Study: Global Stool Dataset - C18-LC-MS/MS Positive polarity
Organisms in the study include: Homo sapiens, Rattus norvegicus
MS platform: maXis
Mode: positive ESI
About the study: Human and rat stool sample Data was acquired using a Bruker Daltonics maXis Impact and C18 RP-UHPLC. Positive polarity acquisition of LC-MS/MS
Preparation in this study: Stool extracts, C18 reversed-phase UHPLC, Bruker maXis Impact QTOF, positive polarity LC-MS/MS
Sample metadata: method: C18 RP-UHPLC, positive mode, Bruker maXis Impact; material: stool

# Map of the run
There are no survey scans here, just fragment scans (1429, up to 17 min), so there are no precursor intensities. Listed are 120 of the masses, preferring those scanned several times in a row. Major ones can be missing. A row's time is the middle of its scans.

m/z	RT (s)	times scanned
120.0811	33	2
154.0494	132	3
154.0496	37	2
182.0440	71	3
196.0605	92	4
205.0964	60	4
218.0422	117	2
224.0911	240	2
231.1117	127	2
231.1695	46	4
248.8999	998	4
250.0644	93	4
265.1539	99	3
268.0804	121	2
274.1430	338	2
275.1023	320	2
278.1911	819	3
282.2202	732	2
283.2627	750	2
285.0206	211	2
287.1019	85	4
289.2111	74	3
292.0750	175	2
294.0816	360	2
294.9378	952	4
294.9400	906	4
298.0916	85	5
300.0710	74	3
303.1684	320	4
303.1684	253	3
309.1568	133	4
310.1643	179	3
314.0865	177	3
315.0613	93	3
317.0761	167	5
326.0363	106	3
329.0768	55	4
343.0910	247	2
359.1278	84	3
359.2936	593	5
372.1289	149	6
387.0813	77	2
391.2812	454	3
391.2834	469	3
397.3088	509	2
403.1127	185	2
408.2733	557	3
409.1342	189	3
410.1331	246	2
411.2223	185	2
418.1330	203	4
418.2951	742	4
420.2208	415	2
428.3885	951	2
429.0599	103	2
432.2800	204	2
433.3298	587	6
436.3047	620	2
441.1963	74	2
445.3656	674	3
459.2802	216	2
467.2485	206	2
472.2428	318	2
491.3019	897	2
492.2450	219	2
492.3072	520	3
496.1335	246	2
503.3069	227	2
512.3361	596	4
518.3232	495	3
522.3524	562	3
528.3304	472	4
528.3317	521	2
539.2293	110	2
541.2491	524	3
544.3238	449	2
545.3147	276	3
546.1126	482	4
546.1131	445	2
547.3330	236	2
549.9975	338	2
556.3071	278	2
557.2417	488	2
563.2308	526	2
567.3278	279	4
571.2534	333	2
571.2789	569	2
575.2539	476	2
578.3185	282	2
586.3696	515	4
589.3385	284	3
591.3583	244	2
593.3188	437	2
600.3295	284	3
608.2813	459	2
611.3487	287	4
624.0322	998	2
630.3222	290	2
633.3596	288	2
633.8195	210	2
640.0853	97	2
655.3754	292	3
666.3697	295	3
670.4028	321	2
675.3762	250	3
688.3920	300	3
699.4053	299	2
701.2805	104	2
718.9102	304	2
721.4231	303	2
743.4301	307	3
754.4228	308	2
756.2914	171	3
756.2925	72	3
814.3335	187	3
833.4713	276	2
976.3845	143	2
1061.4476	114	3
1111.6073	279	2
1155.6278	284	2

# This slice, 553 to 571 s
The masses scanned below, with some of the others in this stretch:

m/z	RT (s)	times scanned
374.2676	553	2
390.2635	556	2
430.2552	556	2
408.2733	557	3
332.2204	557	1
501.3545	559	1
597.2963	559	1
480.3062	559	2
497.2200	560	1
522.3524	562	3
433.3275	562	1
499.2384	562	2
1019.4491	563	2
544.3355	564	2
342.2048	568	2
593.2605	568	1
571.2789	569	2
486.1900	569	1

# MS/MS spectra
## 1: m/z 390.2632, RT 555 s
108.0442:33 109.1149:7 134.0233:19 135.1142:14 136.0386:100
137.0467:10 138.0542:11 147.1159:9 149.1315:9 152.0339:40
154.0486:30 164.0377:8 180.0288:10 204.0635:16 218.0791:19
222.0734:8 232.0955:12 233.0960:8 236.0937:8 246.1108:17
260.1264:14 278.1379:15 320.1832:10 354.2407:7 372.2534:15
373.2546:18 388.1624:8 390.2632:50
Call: Best ion formula, uncertain: C23H36NO4+.
Annotated peaks:
  108.0442 C6H6NO+
  134.0233 C7H4NO2+
  136.0386 C7H6NO2+
  138.0542 C7H8NO2+
  147.1159 C11H15+
  149.1315 C11H17+
  152.0339 C7H6NO3+
  154.0486 C7H8NO3+
  180.0288 C8H6NO4+
  204.0635 C11H10NO3+ (C12H26O lost)
  218.0791 C12H12NO3+ (C11H24O lost)
  222.0734 C11H12NO4+ (C12H24 lost)
  232.0955 C13H14NO3+ (C10H22O lost)
  246.1108 C14H16NO3+ (C9H20O lost)
  260.1264 C15H18NO3+ (C8H18O lost)
  278.1379 C15H20NO4+ (C8H16 lost)
  320.1832 C18H26NO4+ (C5H10 lost)
  354.2407 C23H32NO2+ (2 H2O lost)
  372.2534 C23H34NO3+ (H2O lost)
  390.2632 C23H36NO4+ precursor

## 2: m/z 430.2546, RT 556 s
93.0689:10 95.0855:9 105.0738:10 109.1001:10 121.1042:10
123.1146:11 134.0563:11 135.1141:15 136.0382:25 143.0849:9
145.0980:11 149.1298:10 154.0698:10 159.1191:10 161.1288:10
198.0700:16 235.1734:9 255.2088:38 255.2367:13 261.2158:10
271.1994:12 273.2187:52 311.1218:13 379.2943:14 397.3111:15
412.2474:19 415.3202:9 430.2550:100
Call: Ion C23H37NNaO5+, likely [M+Na]+ of C23H37NO5; structure open. Likely class: Benzene and substituted derivatives. Another ion of the same compound would help confirm this.
Annotated peaks:
  93.0689 C7H9+
  95.0855 C7H11+
  109.1001 C8H13+
  134.0563 C6H9NNaO+
  136.0382 C7H6NO2+
  143.0849 C11H11+
  154.0698 C4H12NO5+
  261.2158 C16H30NaO+ (C7H7NO4 lost)
  271.1994 C17H28NaO+ (C6H9NO4 lost)
  412.2474 C23H35NNaO4+ (H2O lost)
  430.2550 C23H37NNaO5+ precursor

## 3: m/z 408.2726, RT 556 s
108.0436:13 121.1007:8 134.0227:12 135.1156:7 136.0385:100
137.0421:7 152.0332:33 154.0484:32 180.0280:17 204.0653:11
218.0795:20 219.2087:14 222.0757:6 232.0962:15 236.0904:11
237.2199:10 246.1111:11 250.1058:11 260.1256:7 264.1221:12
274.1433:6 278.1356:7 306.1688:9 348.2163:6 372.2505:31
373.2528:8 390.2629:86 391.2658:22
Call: Comes out with scan 2, and together they fit one molecule, C23H37NO5, as [M+Na]+ there and [M+H]+ here. So this ion is probably C23H38NO5+.
Annotated peaks:
  108.0436 C6H6NO+
  121.1007 C9H13+
  134.0227 C7H4NO2+
  135.1156 C10H15+
  136.0385 C7H6NO2+
  152.0332 C7H6NO3+
  154.0484 C7H8NO3+
  180.0280 C8H6NO4+
  204.0653 C11H10NO3+
  218.0795 C12H12NO3+
  219.2087 C16H27+ (C7H11NO5 lost)
  222.0757 C11H12NO4+ (C12H26O lost)
  236.0904 C12H14NO4+ (C11H24O lost)
  237.2199 C16H29O+ (C7H9NO4 lost)
  250.1058 C13H16NO4+ (C10H22O lost)
  264.1221 C14H18NO4+ (C9H20O lost)
  278.1356 C15H20NO4+ (C8H18O lost)
  306.1688 C17H24NO4+ (C6H14O lost)
  348.2163 C20H30NO4+ (C3H8O lost)
  372.2505 C23H34NO3+ (2 H2O lost)
  390.2629 C23H36NO4+ (H2O lost)

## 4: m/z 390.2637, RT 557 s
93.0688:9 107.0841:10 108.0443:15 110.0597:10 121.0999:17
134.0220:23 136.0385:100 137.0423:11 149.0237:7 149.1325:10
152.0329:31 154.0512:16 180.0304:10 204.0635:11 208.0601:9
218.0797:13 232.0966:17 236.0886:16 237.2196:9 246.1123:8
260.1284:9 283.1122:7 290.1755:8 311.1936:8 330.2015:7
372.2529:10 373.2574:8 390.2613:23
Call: Composition C23H36NO4+; not identified further. Likely class: Benzene and substituted derivatives.
Annotated peaks:
  93.0688 C7H9+
  107.0841 C8H11+
  108.0443 C6H6NO+
  110.0597 C6H8NO+
  121.0999 C9H13+
  134.0220 C7H4NO2+
  136.0385 C7H6NO2+
  149.0237 C8H5O3+
  149.1325 C11H17+
  152.0329 C7H6NO3+
  204.0635 C11H10NO3+ (C12H26O lost)
  208.0601 C10H10NO4+ (C13H26 lost)
  218.0797 C12H12NO3+ (C11H24O lost)
  232.0966 C13H14NO3+ (C10H22O lost)
  236.0886 C12H14NO4+ (C11H22 lost)
  237.2196 C16H29O+ (C7H7NO3 lost)
  246.1123 C14H16NO3+ (C9H20O lost)
  260.1284 C15H18NO3+ (C8H18O lost)
  290.1755 C17H24NO3+ (C6H12O lost)
  330.2015 C20H28NO3+ (C3H8O lost)
  372.2529 C23H34NO3+ (H2O lost)
  390.2613 C23H36NO4+ precursor

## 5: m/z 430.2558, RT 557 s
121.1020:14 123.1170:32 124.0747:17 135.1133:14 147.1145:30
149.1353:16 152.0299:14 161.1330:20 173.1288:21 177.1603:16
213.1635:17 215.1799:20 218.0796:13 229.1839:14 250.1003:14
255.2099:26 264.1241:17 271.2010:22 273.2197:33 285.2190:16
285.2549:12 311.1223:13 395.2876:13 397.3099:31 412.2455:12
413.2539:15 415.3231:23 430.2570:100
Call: Ion C23H37NNaO5+, likely [M+Na]+ of C23H37NO5; structure open. Likely class: Benzene and substituted derivatives. Another ion of the same compound would help confirm this.
Annotated peaks:
  121.1020 C9H13+
  123.1170 C9H15+
  124.0747 C7H10NO+
  152.0299 C5H7NNaO3+
  161.1330 C12H17+
  213.1635 C16H21+
  215.1799 C16H23+
  255.2099 C19H27+ (C4H10NNaO5 lost)
  264.1241 C14H18NO4+ (C9H19NaO lost)
  271.2010 C17H28NaO+ (C6H9NO4 lost)
  412.2455 C23H35NNaO4+ (H2O lost)
  430.2570 C23H37NNaO5+ precursor

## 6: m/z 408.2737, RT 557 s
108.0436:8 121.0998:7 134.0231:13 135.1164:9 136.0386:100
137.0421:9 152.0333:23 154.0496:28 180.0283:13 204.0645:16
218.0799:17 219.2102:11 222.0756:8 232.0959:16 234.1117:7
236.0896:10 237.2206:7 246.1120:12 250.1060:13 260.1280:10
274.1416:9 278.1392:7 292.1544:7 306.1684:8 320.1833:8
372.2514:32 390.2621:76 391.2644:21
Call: Comes out with scan 2, and the two masses fit one molecule, C23H37NO5, as [M+Na]+ there and [M+H]+ here. That would make the ion C23H38NO5+.
Annotated peaks:
  108.0436 C6H6NO+
  121.0998 C9H13+
  134.0231 C7H4NO2+
  135.1164 C10H15+
  136.0386 C7H6NO2+
  152.0333 C7H6NO3+
  154.0496 C7H8NO3+
  180.0283 C8H6NO4+
  204.0645 C11H10NO3+
  218.0799 C12H12NO3+
  219.2102 C16H27+ (C7H11NO5 lost)
  222.0756 C11H12NO4+ (C12H26O lost)
  234.1117 C13H16NO3+ (C10H22O2 lost)
  236.0896 C12H14NO4+ (C11H24O lost)
  237.2206 C16H29O+ (C7H9NO4 lost)
  250.1060 C13H16NO4+ (C10H22O lost)
  278.1392 C15H20NO4+ (C8H18O lost)
  292.1544 C16H22NO4+ (C7H16O lost)
  306.1684 C17H24NO4+ (C6H14O lost)
  320.1833 C18H26NO4+ (C5H12O lost)
  372.2514 C23H34NO3+ (2 H2O lost)
  390.2621 C23H36NO4+ (H2O lost)
Structure candidates for C23H37NO5 [M+H]+, most likely first:
  15% O=C(CCCCCCCCCCCCCCCO)Nc1ccc(O)c(C(=O)O)c1 (in silico)
  85% none of these

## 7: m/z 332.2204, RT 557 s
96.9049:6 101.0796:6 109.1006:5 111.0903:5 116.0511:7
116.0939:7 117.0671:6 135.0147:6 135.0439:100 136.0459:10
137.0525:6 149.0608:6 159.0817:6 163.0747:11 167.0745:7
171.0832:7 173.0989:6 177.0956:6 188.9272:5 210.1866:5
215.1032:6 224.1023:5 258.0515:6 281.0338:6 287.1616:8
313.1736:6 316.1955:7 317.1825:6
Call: Best ion formula, uncertain: C20H30NO3+.
Annotated peaks:
  109.1006 C8H13+
  135.0439 C8H7O2+ (C12H23NO lost)
  163.0747 C10H11O2+ (C10H19NO lost)
  215.1032 C14H15O2+ (C6H15NO lost)
  287.1616 C18H23O3+ (C2H7N lost)

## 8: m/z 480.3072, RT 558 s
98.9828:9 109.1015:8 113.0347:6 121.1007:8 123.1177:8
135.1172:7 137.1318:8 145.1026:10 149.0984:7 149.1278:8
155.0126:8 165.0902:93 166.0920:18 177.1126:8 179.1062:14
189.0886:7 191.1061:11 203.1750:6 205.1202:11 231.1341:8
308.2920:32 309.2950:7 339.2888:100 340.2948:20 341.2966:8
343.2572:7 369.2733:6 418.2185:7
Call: Level 3: LPE 18:1 | C23H46NO7P | [M+H]+.
Annotated peaks:
  98.9828 H4O4P+
  109.1015 C8H13+
  113.0347 C2H10O3P+
  121.1007 C9H13+
  123.1177 C9H15+
  135.1172 C10H15+
  137.1318 C10H17+
  165.0902 C10H13O2+
  177.1126 C8H17O4+
  179.1062 C11H15O2+
  189.0886 C12H13O2+
  191.1061 C12H15O2+
  205.1202 C13H17O2+
  308.2920 C20H38NO+ (C3H9O6P lost)
  339.2888 C21H39O3+ (C2H8NO4P lost)
  369.2733 C18H42O5P+ (C5H5NO2 lost)

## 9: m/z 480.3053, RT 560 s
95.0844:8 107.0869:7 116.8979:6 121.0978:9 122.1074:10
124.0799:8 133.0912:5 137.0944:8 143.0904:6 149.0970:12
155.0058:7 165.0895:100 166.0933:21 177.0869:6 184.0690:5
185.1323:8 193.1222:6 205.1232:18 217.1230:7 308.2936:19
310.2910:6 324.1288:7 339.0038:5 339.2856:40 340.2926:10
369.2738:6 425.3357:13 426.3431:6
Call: Best ion formula, uncertain: C23H47NO7P+. A better scan would help confirm this.
Annotated peaks:
  95.0844 C7H11+
  137.0944 C9H13O+
  149.0970 C10H13O+
  165.0895 C10H13O2+
  185.1323 C14H17+
  193.1222 C12H17O2+
  205.1232 C13H17O2+
  217.1230 C14H17O2+
  308.2936 C20H38NO+ (C3H9O6P lost)
  339.2856 C21H39O3+ (C2H8NO4P lost)
  369.2738 C18H42O5P+ (C5H5NO2 lost)

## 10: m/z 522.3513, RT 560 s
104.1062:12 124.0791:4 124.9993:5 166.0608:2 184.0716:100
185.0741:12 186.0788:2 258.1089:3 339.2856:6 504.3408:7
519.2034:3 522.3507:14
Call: Lipid: LPC 18:1 (C26H52NO7P, [M+H]+).
Annotated peaks:
  104.1062 C5H14NO+
  124.9993 C2H6O4P+
  184.0716 C5H15NO4P+
  339.2856 C21H39O3+ (C5H14NO4P lost)
  504.3408 C26H51NO6P+ (H2O lost)
  522.3507 C26H53NO7P+ precursor

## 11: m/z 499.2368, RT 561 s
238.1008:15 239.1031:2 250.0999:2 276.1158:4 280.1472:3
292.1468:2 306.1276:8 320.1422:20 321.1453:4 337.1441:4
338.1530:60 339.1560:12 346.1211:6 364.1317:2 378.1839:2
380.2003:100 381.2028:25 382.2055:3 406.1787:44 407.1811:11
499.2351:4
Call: Likely CC(C)c1c(C(=O)Nc2ccccc2)c(-c2ccccc2)c(-c2ccc(F)cc2)n1CCCCC(=O)O (C31H31FN2O3, [M+H]+). Likely class: Pyrroles.
Annotated peaks:
  238.1008 C16H13FN+
  346.1211 C22H17FNO2+ (C9H15NO lost)
  499.2351 C31H32FN2O3+ precursor
Structure candidates for C31H31FN2O3 [M+H]+, most likely first:
  74% CC(C)c1c(C(=O)Nc2ccccc2)c(-c2ccccc2)c(-c2ccc(F)cc2)n1CCCCC(=O)O
  26% none of these

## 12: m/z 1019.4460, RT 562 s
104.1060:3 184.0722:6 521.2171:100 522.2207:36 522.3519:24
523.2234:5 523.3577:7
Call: Elutes with scan 11, and the two masses fit one molecule, C31H31FN2O3, as [M+H]+ there and [2M+Na]+ here. That would make the ion C62H62F2N4NaO6+.

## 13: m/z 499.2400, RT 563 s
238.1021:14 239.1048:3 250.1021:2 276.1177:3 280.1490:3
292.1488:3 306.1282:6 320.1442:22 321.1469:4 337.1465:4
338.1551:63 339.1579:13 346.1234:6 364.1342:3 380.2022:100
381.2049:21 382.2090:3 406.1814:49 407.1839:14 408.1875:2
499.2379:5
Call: Tentatively CC(C)c1c(C(=O)Nc2ccccc2)c(-c2ccccc2)c(-c2ccc(F)cc2)n1CCCCC(=O)O (C31H31FN2O3, [M+H]+). Likely class: Pyrroles. A better scan would help confirm this.
Annotated peaks:
  238.1021 C16H13FN+
  346.1234 C22H17FNO2+ (C9H15NO lost)
  499.2379 C31H32FN2O3+ precursor
Structure candidates for C31H31FN2O3 [M+H]+, most likely first:
  69% CC(C)c1c(C(=O)Nc2ccccc2)c(-c2ccccc2)c(-c2ccc(F)cc2)n1CCCCC(=O)O
  31% none of these

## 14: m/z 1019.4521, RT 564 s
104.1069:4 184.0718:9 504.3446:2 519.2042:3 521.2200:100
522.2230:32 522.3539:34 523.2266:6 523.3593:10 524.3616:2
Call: Appears at about the same time as scan 11, and the two masses fit one molecule, C31H31FN2O3, as [M+H]+ there and [2M+Na]+ here. So this ion is probably C62H62F2N4NaO6+.

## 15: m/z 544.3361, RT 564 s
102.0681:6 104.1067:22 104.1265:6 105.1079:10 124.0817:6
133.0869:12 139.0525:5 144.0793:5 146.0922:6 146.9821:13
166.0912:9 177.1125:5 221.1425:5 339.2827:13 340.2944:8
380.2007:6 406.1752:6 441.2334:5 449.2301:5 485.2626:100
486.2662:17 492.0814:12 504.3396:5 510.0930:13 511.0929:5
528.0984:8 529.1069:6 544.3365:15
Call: Appears at about the same time as scan 10, and the two masses fit one molecule, C26H52NO7P, as [M+H]+ there and [M+Na]+ here. Probably LPC 18:1, C26H52NO7P, as [M+Na]+. Another ion of the same compound would help confirm this.
Annotated peaks:
  104.1067 C5H14NO+
  146.0922 C8H13NNa+
  441.2334 C21H39NaO6P+ (C5H13NO lost)
  485.2626 C23H43NaO7P+ (C3H9N lost)
  544.3365 C26H52NNaO7P+ precursor

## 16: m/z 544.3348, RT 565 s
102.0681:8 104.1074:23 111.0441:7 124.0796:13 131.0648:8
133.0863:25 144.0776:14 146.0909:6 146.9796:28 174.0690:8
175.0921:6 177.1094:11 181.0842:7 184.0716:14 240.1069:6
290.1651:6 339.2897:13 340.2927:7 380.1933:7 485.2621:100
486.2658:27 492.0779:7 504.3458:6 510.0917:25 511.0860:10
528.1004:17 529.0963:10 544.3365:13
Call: Comes out with scan 10, and together they fit one molecule, C26H52NO7P, as [M+H]+ there and [M+Na]+ here. So this ion is probably C26H52NNaO7P+.
Annotated peaks:
  104.1074 C5H14NO+
  111.0441 C6H7O2+
  146.9796 C2H5NaO4P+
  339.2897 C21H39O3+
  485.2621 C23H43NaO7P+ (C3H9N lost)
  504.3458 C26H51NO6P+ (HNaO lost)
  544.3365 C26H52NNaO7P+ precursor

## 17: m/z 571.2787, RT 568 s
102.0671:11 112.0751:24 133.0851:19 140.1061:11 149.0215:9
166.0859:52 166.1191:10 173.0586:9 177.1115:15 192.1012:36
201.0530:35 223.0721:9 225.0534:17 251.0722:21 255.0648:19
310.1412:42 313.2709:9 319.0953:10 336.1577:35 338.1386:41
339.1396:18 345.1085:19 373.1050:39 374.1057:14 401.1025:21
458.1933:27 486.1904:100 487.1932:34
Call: [M+H]+ of C34H38N2O6; a weak lead is O=C(C1C=CC(c2ccc3c(c2)OCO3)C(C=Cc2ccc3c(c2)OCO3)C1C(=O)N1CCCCC1)N1CCCCC1 or something close to it. Likely class: Benzodioxoles. A better scan would help confirm this.
Annotated peaks:
  112.0751 C6H10NO+
  140.1061 C8H14NO+
  149.0215 C8H5O3+
  166.0859 C9H12NO2+
  173.0586 C11H9O2+
  192.1012 C11H14NO2+
  201.0530 C12H9O3+
  225.0534 C14H9O3+
  255.0648 C15H11O4+
  310.1412 C19H20NO3+
  319.0953 C20H15O4+
  336.1577 C21H22NO3+
  338.1386 C20H20NO4+
  373.1050 C23H17O5+ (C11H22N2O lost)
  401.1025 C24H17O6+ (C10H22N2 lost)
  458.1933 C28H28NO5+ (C6H11NO lost)
  486.1904 C29H28NO6+ (C5H11N lost)
Structure candidates for C34H38N2O6 [M+H]+, most likely first:
  26% O=C(C1C=CC(c2ccc3c(c2)OCO3)C(C=Cc2ccc3c(c2)OCO3)C1C(=O)N1CCCCC1)N1CCCCC1
  12% O=C(C1C=CC(c2ccc3c(c2)OCO3)C(C(=O)N2CCCCC2)C1C=Cc1ccc2c(c1)OCO2)N1CCCCC1
  5% Pipercyclobutanamide A(rel), O=C(C=CC1C(C=Cc2ccc3c(c2)OCO3)C(C(=O)N2CCCCC2)C1c1ccc2c(c1)OCO2)N1CCCCC1
  4% O=C(C=CC1C(c2ccc3c(c2)OCO3)C=CC(C(=O)N2CCCCC2)C1c1ccc2c(c1)OCO2)N1CCCCC1
  3% O=C(C1C(C=Cc2ccc3c(c2)OCO3)C(C=Cc2ccc3c(c2)OCO3)C1C(=O)N1CCCCC1)N1CCCCC1
  50% none of these

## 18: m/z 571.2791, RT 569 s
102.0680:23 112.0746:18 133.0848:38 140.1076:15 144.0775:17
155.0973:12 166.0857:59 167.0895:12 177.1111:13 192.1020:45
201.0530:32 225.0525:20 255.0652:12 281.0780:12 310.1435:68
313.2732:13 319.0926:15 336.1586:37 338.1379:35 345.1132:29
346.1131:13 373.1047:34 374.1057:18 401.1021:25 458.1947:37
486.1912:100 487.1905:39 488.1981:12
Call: Composition C34H39N2O6+; not identified further. Likely class: Benzodioxoles. A better scan would help confirm this.
Annotated peaks:
  112.0746 C6H10NO+
  140.1076 C8H14NO+
  166.0857 C9H12NO2+
  192.1020 C11H14NO2+
  201.0530 C12H9O3+
  225.0525 C14H9O3+
  255.0652 C15H11O4+
  310.1435 C19H20NO3+
  336.1586 C21H22NO3+
  338.1379 C20H20NO4+
  345.1132 C22H17O4+
  373.1047 C23H17O5+ (C11H22N2O lost)
  401.1021 C24H17O6+ (C10H22N2 lost)
  458.1947 C28H28NO5+ (C6H11NO lost)

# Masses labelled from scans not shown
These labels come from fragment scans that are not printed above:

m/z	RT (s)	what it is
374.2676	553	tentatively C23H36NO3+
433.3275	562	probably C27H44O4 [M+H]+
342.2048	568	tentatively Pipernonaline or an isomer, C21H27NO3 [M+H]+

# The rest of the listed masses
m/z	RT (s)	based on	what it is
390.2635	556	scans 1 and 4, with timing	probably [M+H-H2O]+ of the molecule that gives 408.2733 (C23H37NO5)
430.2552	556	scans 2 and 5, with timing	probably [M+Na]+ of the molecule that gives 408.2733 (C23H37NO5)
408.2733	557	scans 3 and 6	probably C23H37NO5 [M+H]+
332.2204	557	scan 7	tentatively C20H30NO3+
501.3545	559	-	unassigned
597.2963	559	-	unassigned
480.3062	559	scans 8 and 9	LPE 18:1, C23H46NO7P [M+H]+
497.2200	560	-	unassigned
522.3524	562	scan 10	LPC 18:1, C26H52NO7P [M+H]+
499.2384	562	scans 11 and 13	likely CC(C)c1c(C(=O)Nc2ccccc2)c(-c2ccccc2)c(-c2ccc(F)cc2)n1CCCCC(=O)O, C31H31FN2O3 [M+H]+
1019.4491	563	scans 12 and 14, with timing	probably [2M+Na]+ of the molecule that gives 499.2384 (C31H31FN2O3)
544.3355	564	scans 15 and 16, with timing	probably [M+Na]+ of the molecule that gives 522.3524 (LPC 18:1)
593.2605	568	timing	probably [M+Na]+ of the molecule that gives 571.2789 (C34H38N2O6)
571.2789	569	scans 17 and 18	tentatively O=C(C1C=CC(c2ccc3c(c2)OCO3)C(C=Cc2ccc3c(c2)OCO3)C1C(=O)N1CCCCC1)N1CCCCC1 or an isomer, C34H38N2O6 [M+H]+
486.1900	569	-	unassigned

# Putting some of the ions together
- At 557 s, 3 masses probably come from one molecule, C23H37NO5: 408.2733 [M+H]+, 430.2552 [M+Na]+ and 390.2635 [M+H-H2O]+.
- At 562 s, 2 masses probably come from one molecule, LPC 18:1 (C26H52NO7P): 522.3524 [M+H]+ and 544.3355 [M+Na]+.
- At 562 s, 2 masses probably come from one molecule, likely CC(C)c1c(C(=O)Nc2ccccc2)c(-c2ccccc2)c(-c2ccc(F)cc2)n1CCCCC(=O)O (C31H31FN2O3): 499.2384 [M+H]+ and 1019.4491 [2M+Na]+.
- At 569 s, 2 masses probably come from one molecule, tentatively O=C(C1C=CC(c2ccc3c(c2)OCO3)C(C=Cc2ccc3c(c2)OCO3)C1C(=O)N1CCCCC1)N1CCCCC1 or an isomer (C34H38N2O6): 571.2789 [M+H]+ and 593.2605 [M+Na]+.